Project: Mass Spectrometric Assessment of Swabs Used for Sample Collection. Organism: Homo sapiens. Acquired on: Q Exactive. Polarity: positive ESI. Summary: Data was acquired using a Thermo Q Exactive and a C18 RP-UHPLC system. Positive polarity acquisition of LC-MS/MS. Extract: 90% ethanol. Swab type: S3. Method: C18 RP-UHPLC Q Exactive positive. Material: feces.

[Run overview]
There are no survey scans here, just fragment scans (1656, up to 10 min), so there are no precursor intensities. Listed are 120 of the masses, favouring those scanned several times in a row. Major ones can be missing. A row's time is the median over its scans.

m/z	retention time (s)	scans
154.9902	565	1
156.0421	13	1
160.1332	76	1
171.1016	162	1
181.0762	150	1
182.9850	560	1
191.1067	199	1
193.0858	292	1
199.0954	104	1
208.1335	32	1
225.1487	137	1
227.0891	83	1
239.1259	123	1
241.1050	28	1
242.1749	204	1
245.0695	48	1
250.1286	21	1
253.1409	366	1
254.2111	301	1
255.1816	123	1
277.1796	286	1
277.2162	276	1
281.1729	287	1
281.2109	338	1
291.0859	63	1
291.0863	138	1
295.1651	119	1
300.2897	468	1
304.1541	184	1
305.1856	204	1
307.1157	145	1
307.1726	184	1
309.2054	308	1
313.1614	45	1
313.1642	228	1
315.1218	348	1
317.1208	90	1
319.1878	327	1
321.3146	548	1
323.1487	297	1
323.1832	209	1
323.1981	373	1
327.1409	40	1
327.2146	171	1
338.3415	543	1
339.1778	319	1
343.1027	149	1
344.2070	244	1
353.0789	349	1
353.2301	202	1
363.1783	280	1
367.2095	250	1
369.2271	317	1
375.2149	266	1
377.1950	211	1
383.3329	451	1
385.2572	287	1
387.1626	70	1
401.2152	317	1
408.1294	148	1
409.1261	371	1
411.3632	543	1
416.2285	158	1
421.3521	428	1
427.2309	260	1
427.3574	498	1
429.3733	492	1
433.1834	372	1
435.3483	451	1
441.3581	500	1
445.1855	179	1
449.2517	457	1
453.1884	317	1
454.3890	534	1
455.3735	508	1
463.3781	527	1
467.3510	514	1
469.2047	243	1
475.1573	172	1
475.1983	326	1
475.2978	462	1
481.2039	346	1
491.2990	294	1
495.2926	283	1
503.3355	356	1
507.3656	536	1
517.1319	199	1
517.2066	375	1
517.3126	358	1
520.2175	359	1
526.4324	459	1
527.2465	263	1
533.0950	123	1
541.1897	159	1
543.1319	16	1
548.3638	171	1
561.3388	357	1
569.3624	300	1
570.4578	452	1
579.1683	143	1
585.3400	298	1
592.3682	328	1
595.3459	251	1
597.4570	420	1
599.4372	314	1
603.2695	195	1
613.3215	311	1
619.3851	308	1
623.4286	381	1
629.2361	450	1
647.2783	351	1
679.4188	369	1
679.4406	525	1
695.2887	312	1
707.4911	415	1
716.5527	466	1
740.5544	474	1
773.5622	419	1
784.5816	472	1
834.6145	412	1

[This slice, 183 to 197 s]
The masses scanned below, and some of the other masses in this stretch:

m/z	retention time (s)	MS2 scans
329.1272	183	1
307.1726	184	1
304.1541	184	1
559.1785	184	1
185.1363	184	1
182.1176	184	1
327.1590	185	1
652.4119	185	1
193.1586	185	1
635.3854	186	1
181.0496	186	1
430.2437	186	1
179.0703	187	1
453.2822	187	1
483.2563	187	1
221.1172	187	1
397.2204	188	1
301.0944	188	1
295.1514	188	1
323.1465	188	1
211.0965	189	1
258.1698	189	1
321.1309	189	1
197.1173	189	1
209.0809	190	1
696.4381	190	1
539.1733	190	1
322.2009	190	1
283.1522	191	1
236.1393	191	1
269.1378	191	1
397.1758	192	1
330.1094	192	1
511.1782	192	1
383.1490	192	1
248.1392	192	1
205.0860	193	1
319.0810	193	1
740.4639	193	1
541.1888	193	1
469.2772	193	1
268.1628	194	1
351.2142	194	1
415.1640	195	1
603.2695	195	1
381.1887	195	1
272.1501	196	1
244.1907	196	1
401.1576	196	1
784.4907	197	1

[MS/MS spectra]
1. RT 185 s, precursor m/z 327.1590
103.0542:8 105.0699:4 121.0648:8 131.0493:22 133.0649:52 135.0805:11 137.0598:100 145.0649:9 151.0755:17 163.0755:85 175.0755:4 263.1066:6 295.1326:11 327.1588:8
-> Ion formula C20H23O4+; adduct and structure open.
Peaks: 103.0542 = C8H7+ | 121.0648 = C8H9O+ | 131.0493 = C9H7O+ | 133.0649 = C9H9O+ | 135.0805 = C9H11O+ | 137.0598 = C8H9O2+ | 145.0649 = C10H9O+ | 151.0755 = C9H11O2+ | 163.0755 = C10H11O2+ | 175.0755 = C11H11O2+ | 263.1066 = C18H15O2+ | 295.1326 = C19H19O3+ | 327.1588 = precursor

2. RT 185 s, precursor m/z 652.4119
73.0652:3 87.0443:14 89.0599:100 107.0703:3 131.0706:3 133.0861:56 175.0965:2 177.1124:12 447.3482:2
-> Level 3: C28H58O15 | [M+NH4]+ | HO-PEG14-OH or isomer | OCCOCCOCCOCCOCCOCCOCCOCCOCCOCCOCCOCCOCCOCCO.
Peaks: 73.0652 = C4H9O+ | 87.0443 = C4H7O2+ | 89.0599 = C4H9O2+ | 131.0706 = C6H11O3+ | 133.0861 = C6H13O3+ | 175.0965 = C8H15O4+ | 177.1124 = C8H17O4+

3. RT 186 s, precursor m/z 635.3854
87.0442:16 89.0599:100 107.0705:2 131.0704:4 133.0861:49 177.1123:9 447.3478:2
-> Appears at about the same time as scan 2, and the two masses fit one molecule, C28H58O15, as [M+NH4]+ there and [M+H]+ here. [M+H]+ of C28H58O15; probably HO-PEG14-OH, OCCOCCOCCOCCOCCOCCOCCOCCOCCOCCOCCOCCOCCOCCO or a near isomer.
Ranked candidates for C28H58O15 [M+H]+: HO-PEG14-OH, OCCOCCOCCOCCOCCOCCOCCOCCOCCOCCOCCOCCOCCOCCO: 0.42 | something else: 0.58
Peaks: 87.0442 = C4H7O2+ | 89.0599 = C4H9O2+ | 131.0704 = C6H11O3+ | 133.0861 = C6H13O3+ | 177.1123 = C8H17O4+

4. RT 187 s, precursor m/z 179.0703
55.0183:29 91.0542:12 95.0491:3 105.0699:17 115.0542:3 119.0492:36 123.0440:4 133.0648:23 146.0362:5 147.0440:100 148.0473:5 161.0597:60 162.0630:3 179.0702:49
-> C10H10O3, seen as [M+H]+. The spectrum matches Coniferyl aldehyde, COc1cc(C=CC=O)ccc1O (MSI level 2).
Peaks: 55.0183 = C3H3O+ | 91.0542 = C7H7+ benzyl/tropylium | 95.0491 = C6H7O+ | 105.0699 = C8H9+ | 115.0542 = C9H7+ | 119.0492 = C8H7O+ | 123.0440 = C7H7O2+ | 133.0648 = C9H9O+ | 147.0440 = C9H7O2+ coumaroyl acylium | 161.0597 = C10H9O2+ | 179.0702 = precursor

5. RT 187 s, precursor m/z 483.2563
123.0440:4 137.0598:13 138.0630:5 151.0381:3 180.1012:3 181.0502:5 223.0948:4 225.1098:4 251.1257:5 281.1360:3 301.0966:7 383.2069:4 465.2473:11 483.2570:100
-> Losses from the precursor: H2O to 465.2473. Formula: undetermined. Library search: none.

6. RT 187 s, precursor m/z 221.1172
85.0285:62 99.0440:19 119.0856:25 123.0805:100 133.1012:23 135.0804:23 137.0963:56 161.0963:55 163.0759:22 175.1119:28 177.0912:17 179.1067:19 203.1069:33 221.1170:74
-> Ion formula C13H17O3+; adduct and structure open.
Peaks: 85.0285 = C4H5O2+ | 99.0440 = C5H7O2+ | 119.0856 = C9H11+ | 123.0805 = C8H11O+ | 133.1012 = C10H13+ | 135.0804 = C9H11O+ | 137.0963 = C9H13O+ | 161.0963 = C11H13O+ | 163.0759 = C10H11O2+ | 175.1119 = C12H15O+ | 177.0912 = C11H13O2+ | 179.1067 = C11H15O2+ | 203.1069 = C13H15O2+ | 221.1170 = precursor

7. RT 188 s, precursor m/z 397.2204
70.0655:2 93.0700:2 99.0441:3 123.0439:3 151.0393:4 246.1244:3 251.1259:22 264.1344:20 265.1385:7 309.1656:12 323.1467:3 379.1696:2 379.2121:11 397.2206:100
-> Low-mass fragments fit 99.0441 C5H7O2+, 93.0700 C7H9+, 70.0655 C4H8N+. Formula: undetermined. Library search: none.

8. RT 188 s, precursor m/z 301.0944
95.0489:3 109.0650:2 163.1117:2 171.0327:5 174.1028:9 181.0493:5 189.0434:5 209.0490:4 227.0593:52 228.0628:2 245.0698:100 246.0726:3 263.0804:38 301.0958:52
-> Likely metal adduct ion.

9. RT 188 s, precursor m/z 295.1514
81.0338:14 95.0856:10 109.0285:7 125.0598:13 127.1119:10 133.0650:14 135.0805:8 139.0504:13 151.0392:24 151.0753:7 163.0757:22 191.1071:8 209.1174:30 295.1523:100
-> Likely formula C14H24O5 ([M+Na]+, ion C14H24NaO5+).
Peaks: 81.0338 = C5H5O+ | 95.0856 = C7H11+ | 109.0285 = C6H5O2+ | 125.0598 = C7H9O2+ | 127.1119 = C8H15O+ | 133.0650 = C9H9O+ | 135.0805 = C9H11O+ | 151.0392 = C8H7O3+ | 151.0753 = C9H11O2+ | 191.1071 = C12H15O2+ | 209.1174 = C12H17O3+ | 295.1523 = precursor

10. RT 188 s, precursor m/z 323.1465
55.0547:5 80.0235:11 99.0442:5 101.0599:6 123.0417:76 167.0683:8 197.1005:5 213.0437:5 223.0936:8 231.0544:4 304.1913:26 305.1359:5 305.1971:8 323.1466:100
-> Likely formula C15H24O6 ([M+Na]+, ion C15H24NaO6+).
Ranked candidates for C15H24O6 [M+Na]+: 6,7,13,14,20,21-hexaoxatrispiro[4.2.48.2.415.25]henicosane, C1CCC2(C1)OOC1(CCCC1)OOC1(CCCC1)OO2: 0.10 | something else: 0.90
Peaks: 55.0547 = C4H7+ | 99.0442 = C5H7O2+ | 101.0599 = C5H9O2+ | 123.0417 = C5H8NaO2+ | 167.0683 = C7H12NaO3+ | 223.0936 = C10H16NaO4+ | 305.1359 = C15H22NaO5+ | 323.1466 = precursor

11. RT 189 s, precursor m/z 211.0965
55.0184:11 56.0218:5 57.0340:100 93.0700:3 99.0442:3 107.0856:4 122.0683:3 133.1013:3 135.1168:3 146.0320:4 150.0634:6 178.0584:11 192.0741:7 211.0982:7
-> Likely formula C11H14O4 ([M+H]+, ion C11H15O4+).
Peaks: 55.0184 = C3H3O+ | 57.0340 = C3H5O+ | 211.0982 = precursor

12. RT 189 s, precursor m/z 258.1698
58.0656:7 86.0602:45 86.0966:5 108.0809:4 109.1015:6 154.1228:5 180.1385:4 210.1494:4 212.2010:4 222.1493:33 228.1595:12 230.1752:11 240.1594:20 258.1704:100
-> Ion formula C13H24NO4+; adduct and structure open.
Peaks: 58.0656 = C3H8N+ | 86.0602 = C4H8NO+ | 86.0966 = C5H12N+ | 108.0809 = C7H10N+ | 109.1015 = C8H13+ | 154.1228 = C9H16NO+ | 180.1385 = C11H18NO+ | 210.1494 = C12H20NO2+ | 222.1493 = C13H20NO2+ | 228.1595 = C12H22NO3+ | 230.1752 = C12H24NO3+ | 240.1594 = C13H22NO3+ | 258.1704 = precursor

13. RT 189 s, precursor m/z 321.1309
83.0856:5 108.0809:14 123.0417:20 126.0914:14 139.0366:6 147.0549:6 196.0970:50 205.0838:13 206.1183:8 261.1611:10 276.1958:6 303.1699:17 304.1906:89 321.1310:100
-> Ion formula C15H22NaO6+; adduct and structure open. A better scan would help confirm this. Some main peaks are unassigned, so the spectrum may be mixed.

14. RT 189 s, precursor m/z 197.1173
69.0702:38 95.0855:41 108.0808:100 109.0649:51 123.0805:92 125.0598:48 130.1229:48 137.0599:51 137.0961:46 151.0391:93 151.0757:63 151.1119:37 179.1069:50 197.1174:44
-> Losses from the precursor: H2O to 179.1069, CH2O2 to 151.1119, C2H6O to 151.0757, C2H4O2 to 137.0961. Low-mass fragments fit 151.1119 C10H15O+, 137.0961 C9H13O+, 125.0598 C7H9O2+, 123.0805 C8H11O+, 109.0649 C7H9O+, 95.0855 C7H11+, 69.0702 C5H9+. Formula: undetermined. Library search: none.

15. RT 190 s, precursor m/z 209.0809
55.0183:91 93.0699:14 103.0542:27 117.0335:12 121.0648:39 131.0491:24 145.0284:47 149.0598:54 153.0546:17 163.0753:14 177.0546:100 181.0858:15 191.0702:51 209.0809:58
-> Neutral formula C11H12O4 ([M+H]+); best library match Sinapaldehyde, SMILES COc1cc(C=CC=O)cc(OC)c1O.
Peaks: 55.0183 = C3H3O+ | 93.0699 = C7H9+ | 103.0542 = C8H7+ | 117.0335 = C8H5O+ | 121.0648 = C8H9O+ | 131.0491 = C9H7O+ | 145.0284 = C9H5O2+ | 149.0598 = C9H9O2+ | 153.0546 = C8H9O3+ | 177.0546 = C10H9O3+ feruloyl acylium | 191.0702 = C11H11O3+ | 209.0809 = precursor

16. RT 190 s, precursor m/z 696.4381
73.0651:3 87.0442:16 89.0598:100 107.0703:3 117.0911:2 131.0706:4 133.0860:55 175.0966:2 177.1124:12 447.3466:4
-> [M+NH4]+ of C30H62O16, probably HO-PEG15-OH, OCCOCCOCCOCCOCCOCCOCCOCCOCCOCCOCCOCCOCCOCCOCCO.
Ranked candidates for C30H62O16 [M+NH4]+: HO-PEG15-OH, OCCOCCOCCOCCOCCOCCOCCOCCOCCOCCOCCOCCOCCOCCOCCO: 0.74 | something else: 0.26
Peaks: 87.0442 = C4H7O2+ | 89.0598 = C4H9O2+ | 131.0706 = C6H11O3+ | 133.0860 = C6H13O3+ | 177.1124 = C8H17O4+

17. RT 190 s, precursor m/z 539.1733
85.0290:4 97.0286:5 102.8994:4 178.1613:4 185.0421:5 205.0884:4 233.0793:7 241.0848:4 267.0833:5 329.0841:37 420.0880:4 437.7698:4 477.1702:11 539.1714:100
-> Likely formula C23H32O13 ([M+Na]+, ion C23H32NaO13+).
Ranked candidates for C23H32O13 [M+Na]+: COc1cc(C=CCO)cc(OC)c1OC1OC(COC(=O)CC(C)(O)CC(=O)O)C(O)C(O)C1O: 0.51 | COC(=O)CCc1ccc(OC)cc1OC1OC(COC(=O)CC(C)(O)CC(=O)O)C(O)C(O)C1O: 0.07 | something else: 0.42
Peaks: 85.0290 = C4H5O2+ | 97.0286 = C5H5O2+ | 185.0421 = C6H10NaO5+ | 233.0793 = C11H14NaO4+ | 241.0848 = C13H14NaO3+ | 267.0833 = C11H16NaO6+ | 329.0841 = C12H18NaO9+ | 420.0880 = C14H21NaO13+• | 539.1714 = precursor

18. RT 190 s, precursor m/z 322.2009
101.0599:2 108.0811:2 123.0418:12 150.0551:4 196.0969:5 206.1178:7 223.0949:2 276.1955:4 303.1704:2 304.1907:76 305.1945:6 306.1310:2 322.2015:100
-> Likely formula C18H27NO4 ([M+H]+, ion C18H28NO4+).
Ranked candidates for C18H27NO4 [M+H]+: 7-[5-[(E)-3-oxooct-1-enyl]-1,3-oxazol-4-yl]heptanoic acid, CCCCCC(=O)C=Cc1ocnc1CCCCCCC(=O)O: 0.05 | 4-(10-carboxydecylamino)benzoic acid, O=C(O)CCCCCCCCCCNc1ccc(C(=O)O)cc1: 0.05 | something else: 0.90
Peaks: 150.0551 = C8H8NO2+ | 196.0969 = C10H14NO3+ | 206.1178 = C12H16NO2+ | 276.1955 = C17H26NO2+ | 304.1907 = C18H26NO3+ | 322.2015 = precursor

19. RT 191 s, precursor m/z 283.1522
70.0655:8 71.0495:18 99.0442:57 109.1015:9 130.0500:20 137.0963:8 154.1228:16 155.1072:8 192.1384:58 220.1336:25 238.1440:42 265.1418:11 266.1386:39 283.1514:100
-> Losses from the precursor: H2O to 265.1418. Low-mass fragments fit 155.1072 C9H15O2+, 154.1228 C9H16NO+, 137.0963 C9H13O+, 109.1015 C8H13+, 99.0442 C5H7O2+, 71.0495 C4H7O+, 70.0655 C4H8N+. Formula: undetermined. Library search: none.

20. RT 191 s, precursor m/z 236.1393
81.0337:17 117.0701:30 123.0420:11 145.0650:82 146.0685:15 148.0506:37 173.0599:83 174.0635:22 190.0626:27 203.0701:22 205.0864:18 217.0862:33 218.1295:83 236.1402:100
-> Ion formula C12H18N3O2+; adduct and structure open.
Peaks: 81.0337 = C5H5O+ | 117.0701 = C9H9+ | 123.0420 = C5H5N3O+• | 145.0650 = C10H9O+ | 148.0506 = C7H6N3O+ | 218.1295 = C12H16N3O+ | 236.1402 = precursor

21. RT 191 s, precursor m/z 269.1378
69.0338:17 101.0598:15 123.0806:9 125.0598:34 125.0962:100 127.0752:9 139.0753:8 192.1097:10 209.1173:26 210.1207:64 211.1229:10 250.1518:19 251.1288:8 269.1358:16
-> Likely formula C14H20O5 ([M+H]+, ion C14H21O5+).
Peaks: 69.0338 = C4H5O+ | 101.0598 = C5H9O2+ | 123.0806 = C8H11O+ | 125.0598 = C7H9O2+ | 125.0962 = C8H13O+ | 127.0752 = C7H11O2+ | 139.0753 = C8H11O2+ | 209.1173 = C12H17O3+ | 251.1288 = C14H19O4+ | 269.1358 = precursor

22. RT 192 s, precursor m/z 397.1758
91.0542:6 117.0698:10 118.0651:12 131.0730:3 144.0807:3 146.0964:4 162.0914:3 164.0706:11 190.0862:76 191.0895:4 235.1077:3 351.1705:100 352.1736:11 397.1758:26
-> [M+H]+, C22H24N2O5, O=C(O)CN1C(=O)C(NC(CCc2ccccc2)C(=O)O)CCc2ccccc21, Benazeprilat [level 2] Isomers are not excluded.
Peaks: 91.0542 = C7H7+ benzyl/tropylium | 117.0698 = C9H9+ | 118.0651 = C8H8N+ | 144.0807 = C10H10N+ | 146.0964 = C10H12N+ | 162.0914 = C10H12NO+ | 164.0706 = C9H10NO2+ | 190.0862 = C11H12NO2+ | 235.1077 = C12H15N2O3+ | 351.1705 = C21H23N2O3+ | 397.1758 = precursor

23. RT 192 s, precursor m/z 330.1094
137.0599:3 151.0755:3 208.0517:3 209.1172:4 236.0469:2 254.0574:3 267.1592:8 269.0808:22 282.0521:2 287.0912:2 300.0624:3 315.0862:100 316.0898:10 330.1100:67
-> Likely metal adduct ion.

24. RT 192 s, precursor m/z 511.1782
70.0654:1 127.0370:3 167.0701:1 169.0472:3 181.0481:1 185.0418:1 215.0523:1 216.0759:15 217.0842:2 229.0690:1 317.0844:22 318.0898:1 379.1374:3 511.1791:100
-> Likely formula C22H32O12 ([M+Na]+, ion C22H32NaO12+).
Ranked candidates for C22H32O12 [M+Na]+: C=CCc1cc(OC)c(OC2OC(COC3OCC(O)(CO)C3O)C(O)C(O)C2O)c(OC)c1 (in silico): 0.06 | CC=Cc1cc(OC)c(OC2OC(COC3OCC(O)C(O)C3O)C(O)C(O)C2O)c(OC)c1: 0.04 | something else: 0.90
Peaks: 127.0370 = C4H8NaO3+ | 167.0701 = C9H11O3+ | 169.0472 = C6H10NaO4+ | 181.0481 = C7H10NaO4+ | 185.0418 = C6H10NaO5+ | 215.0523 = C7H12NaO6+ | 216.0759 = C11H13NaO3+• | 217.0842 = C11H14NaO3+ | 229.0690 = C8H14NaO6+ | 317.0844 = C11H18NaO9+ | 379.1374 = C17H24NaO8+ | 511.1791 = precursor

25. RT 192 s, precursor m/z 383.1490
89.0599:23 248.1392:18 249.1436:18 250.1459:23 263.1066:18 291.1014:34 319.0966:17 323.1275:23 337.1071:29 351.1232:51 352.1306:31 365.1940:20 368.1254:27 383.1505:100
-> Ion formula C22H23O6+; adduct and structure open.
Peaks: 263.1066 = C18H15O2+ | 291.1014 = C19H15O3+ | 319.0966 = C20H15O4+ | 323.1275 = C20H19O4+ | 337.1071 = C20H17O5+ | 351.1232 = C21H19O5+ | 352.1306 = C21H20O5+• | 368.1254 = C21H20O6+• | 383.1505 = precursor

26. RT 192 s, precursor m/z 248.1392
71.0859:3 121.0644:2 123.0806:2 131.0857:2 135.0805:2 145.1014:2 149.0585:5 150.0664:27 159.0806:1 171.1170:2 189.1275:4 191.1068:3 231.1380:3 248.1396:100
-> [M+H]+ of C13H17N3O2; best candidate, uncertain: 3,N4-4-Oxo-(2E)-nonenal-cytosine, CCCCCC(=O)Cc1cnc2cc[nH]c(=O)n12.
Ranked candidates for C13H17N3O2 [M+H]+: 3,N4-4-Oxo-(2E)-nonenal-cytosine, CCCCCC(=O)Cc1cnc2cc[nH]c(=O)n12: 0.51 | N-(2-oxo-1,3-dihydrobenzimidazol-5-yl)hexanamide, CCCCCC(=O)Nc1ccc2[nH]c(=O)[nH]c2c1: 0.05 | something else: 0.44
Peaks: 71.0859 = C5H11+ | 121.0644 = C8H9O+ | 123.0806 = C8H11O+ | 131.0857 = C10H11+ | 135.0805 = C9H11O+ | 145.1014 = C11H13+ | 149.0585 = C7H7N3O+• | 150.0664 = C7H8N3O+ | 159.0806 = C11H11O+ | 191.1068 = C12H15O2+ | 248.1396 = precursor

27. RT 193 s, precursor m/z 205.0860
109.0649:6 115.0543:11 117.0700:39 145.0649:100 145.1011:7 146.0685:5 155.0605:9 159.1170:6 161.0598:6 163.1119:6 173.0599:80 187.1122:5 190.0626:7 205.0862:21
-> Ion formula C12H13O3+; adduct and structure open.
Peaks: 109.0649 = C7H9O+ | 115.0543 = C9H7+ | 117.0700 = C9H9+ | 145.0649 = C10H9O+ | 161.0598 = C10H9O2+ | 173.0599 = C11H9O2+ | 205.0862 = precursor

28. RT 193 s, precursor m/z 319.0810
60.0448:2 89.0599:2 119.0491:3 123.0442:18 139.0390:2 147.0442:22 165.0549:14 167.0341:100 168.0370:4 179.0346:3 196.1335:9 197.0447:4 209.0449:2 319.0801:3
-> Level 3: related to the [M+H]+ ion of 3`,4,4`,5,7-Pentahydroxyflavan, Oc1cc(O)c2c(c1)OC(c1ccc(O)c(O)c1)CC2O, with +CO (+27.9949 Da). Likely C16H14O7, observed as [M+H]+. The link is tentative.
Peaks: 119.0491 = C8H7O+ | 123.0442 = C7H7O2+ | 139.0390 = C7H7O3+ | 147.0442 = C9H7O2+ | 165.0549 = C9H9O3+ | 167.0341 = C8H7O4+ | 179.0346 = C9H7O4+ | 319.0801 = precursor

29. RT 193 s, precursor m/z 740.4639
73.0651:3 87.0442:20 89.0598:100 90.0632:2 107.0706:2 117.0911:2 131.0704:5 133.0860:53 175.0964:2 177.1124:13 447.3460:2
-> [M+NH4]+ of C32H66O17, probably HO-PEG16-OH, OCCOCCOCCOCCOCCOCCOCCOCCOCCOCCOCCOCCOCCOCCOCCOCCO.
Ranked candidates for C32H66O17 [M+NH4]+: HO-PEG16-OH, OCCOCCOCCOCCOCCOCCOCCOCCOCCOCCOCCOCCOCCOCCOCCOCCO: 0.84 | something else: 0.16
Peaks: 87.0442 = C4H7O2+ | 89.0598 = C4H9O2+ | 131.0704 = C6H11O3+ | 133.0860 = C6H13O3+ | 177.1124 = C8H17O4+

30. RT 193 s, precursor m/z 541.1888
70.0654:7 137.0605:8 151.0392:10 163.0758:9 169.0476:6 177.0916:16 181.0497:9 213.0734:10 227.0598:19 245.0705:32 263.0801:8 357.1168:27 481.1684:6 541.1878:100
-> Losses from the precursor: C2H4O2 to 481.1684. Low-mass fragments fit 137.0605 C8H9O2+, 70.0654 C4H8N+. Formula: undetermined. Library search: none.

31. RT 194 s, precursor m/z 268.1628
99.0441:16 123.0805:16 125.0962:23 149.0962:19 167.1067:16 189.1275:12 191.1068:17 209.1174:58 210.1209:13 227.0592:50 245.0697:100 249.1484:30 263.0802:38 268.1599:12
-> Low-mass fragments fit 125.0962 C8H13O+, 99.0441 C5H7O2+. Formula: undetermined. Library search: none.

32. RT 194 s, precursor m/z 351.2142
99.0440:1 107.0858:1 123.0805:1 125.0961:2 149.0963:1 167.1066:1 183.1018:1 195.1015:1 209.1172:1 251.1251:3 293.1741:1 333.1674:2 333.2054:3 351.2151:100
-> Tentative composition C18H32NaO5+. This spectrum alone may not be enough to confirm it.
Peaks: 99.0440 = C5H7O2+ | 107.0858 = C8H11+ | 123.0805 = C8H11O+ | 125.0961 = C8H13O+ | 149.0963 = C10H13O+ | 167.1066 = C10H15O2+ | 183.1018 = C10H15O3+ | 195.1015 = C11H15O3+ | 209.1172 = C12H17O3+ | 251.1251 = C12H20NaO4+ | 333.2054 = C18H30NaO4+ | 351.2151 = precursor

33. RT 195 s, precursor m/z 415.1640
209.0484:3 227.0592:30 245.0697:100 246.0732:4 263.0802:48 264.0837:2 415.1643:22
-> Ranked ion formulas (unconfirmed): C16H33O8P2+, score 0.14; C17H27N4O6S+, score 0.11. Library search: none.

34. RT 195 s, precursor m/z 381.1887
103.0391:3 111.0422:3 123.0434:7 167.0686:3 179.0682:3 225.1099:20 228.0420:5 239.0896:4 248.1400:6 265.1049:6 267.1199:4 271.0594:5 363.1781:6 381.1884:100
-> Losses from the precursor: H2O to 363.1781. Low-mass fragments fit 103.0391 C4H7O3+. Formula: undetermined. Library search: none.

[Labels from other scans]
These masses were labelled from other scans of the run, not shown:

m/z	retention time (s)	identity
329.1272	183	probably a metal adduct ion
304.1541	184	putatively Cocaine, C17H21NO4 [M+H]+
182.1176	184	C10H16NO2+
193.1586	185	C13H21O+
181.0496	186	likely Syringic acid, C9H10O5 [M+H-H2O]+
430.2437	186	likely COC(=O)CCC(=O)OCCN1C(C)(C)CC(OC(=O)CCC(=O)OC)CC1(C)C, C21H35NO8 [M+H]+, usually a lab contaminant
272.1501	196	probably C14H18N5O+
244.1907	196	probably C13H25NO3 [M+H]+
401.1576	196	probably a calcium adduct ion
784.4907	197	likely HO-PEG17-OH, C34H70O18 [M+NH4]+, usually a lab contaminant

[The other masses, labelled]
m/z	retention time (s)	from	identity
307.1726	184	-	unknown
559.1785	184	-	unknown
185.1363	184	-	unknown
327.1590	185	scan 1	C20H23O4+
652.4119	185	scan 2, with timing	probably [M+NH4]+ of the molecule that gives 635.3854 (likely HO-PEG14-OH or an isomer), usually a lab contaminant
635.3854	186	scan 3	likely HO-PEG14-OH or an isomer, C28H58O15 [M+H]+, usually a lab contaminant
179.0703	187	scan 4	putatively Coniferyl aldehyde, C10H10O3 [M+H]+
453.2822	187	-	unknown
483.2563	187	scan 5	unknown
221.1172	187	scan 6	C13H17O3+
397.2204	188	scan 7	unknown
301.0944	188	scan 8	probably a metal adduct ion
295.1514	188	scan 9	probably C14H24O5 [M+Na]+
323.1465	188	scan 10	probably C15H24O6 [M+Na]+
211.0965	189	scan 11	probably C11H14O4 [M+H]+
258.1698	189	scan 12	C13H24NO4+
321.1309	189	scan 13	probably C15H22NaO6+ (the spectrum may be mixed)
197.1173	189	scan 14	unknown
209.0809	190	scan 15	putatively Sinapaldehyde, C11H12O4 [M+H]+
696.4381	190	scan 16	likely HO-PEG15-OH, C30H62O16 [M+NH4]+, usually a lab contaminant
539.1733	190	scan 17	probably C23H32O13 [M+Na]+
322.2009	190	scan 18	probably C18H27NO4 [M+H]+
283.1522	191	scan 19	unknown
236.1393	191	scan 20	C12H18N3O2+
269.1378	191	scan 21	probably C14H20O5 [M+H]+
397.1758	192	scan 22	putatively Benazeprilat, C22H24N2O5 [M+H]+
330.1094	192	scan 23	probably a metal adduct ion
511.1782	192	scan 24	probably C22H32O12 [M+Na]+
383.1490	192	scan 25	C22H23O6+
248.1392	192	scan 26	tentatively 3,N4-4-Oxo-(2E)-nonenal-cytosine, C13H17N3O2 [M+H]+
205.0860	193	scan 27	C12H13O3+
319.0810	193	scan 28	probably C16H14O7 [M+H]+
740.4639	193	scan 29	likely HO-PEG16-OH, C32H66O17 [M+NH4]+, usually a lab contaminant
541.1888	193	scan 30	unknown
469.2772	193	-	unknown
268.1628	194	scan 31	unknown
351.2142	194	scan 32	tentatively C18H32NaO5+
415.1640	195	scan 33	unknown
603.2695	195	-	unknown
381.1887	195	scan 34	unknown

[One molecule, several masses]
- At 186 s, 2 masses probably come from one molecule, likely HO-PEG14-OH or an isomer (C28H58O15), usually a lab contaminant: 635.3854 [M+H]+ and 652.4119 [M+NH4]+.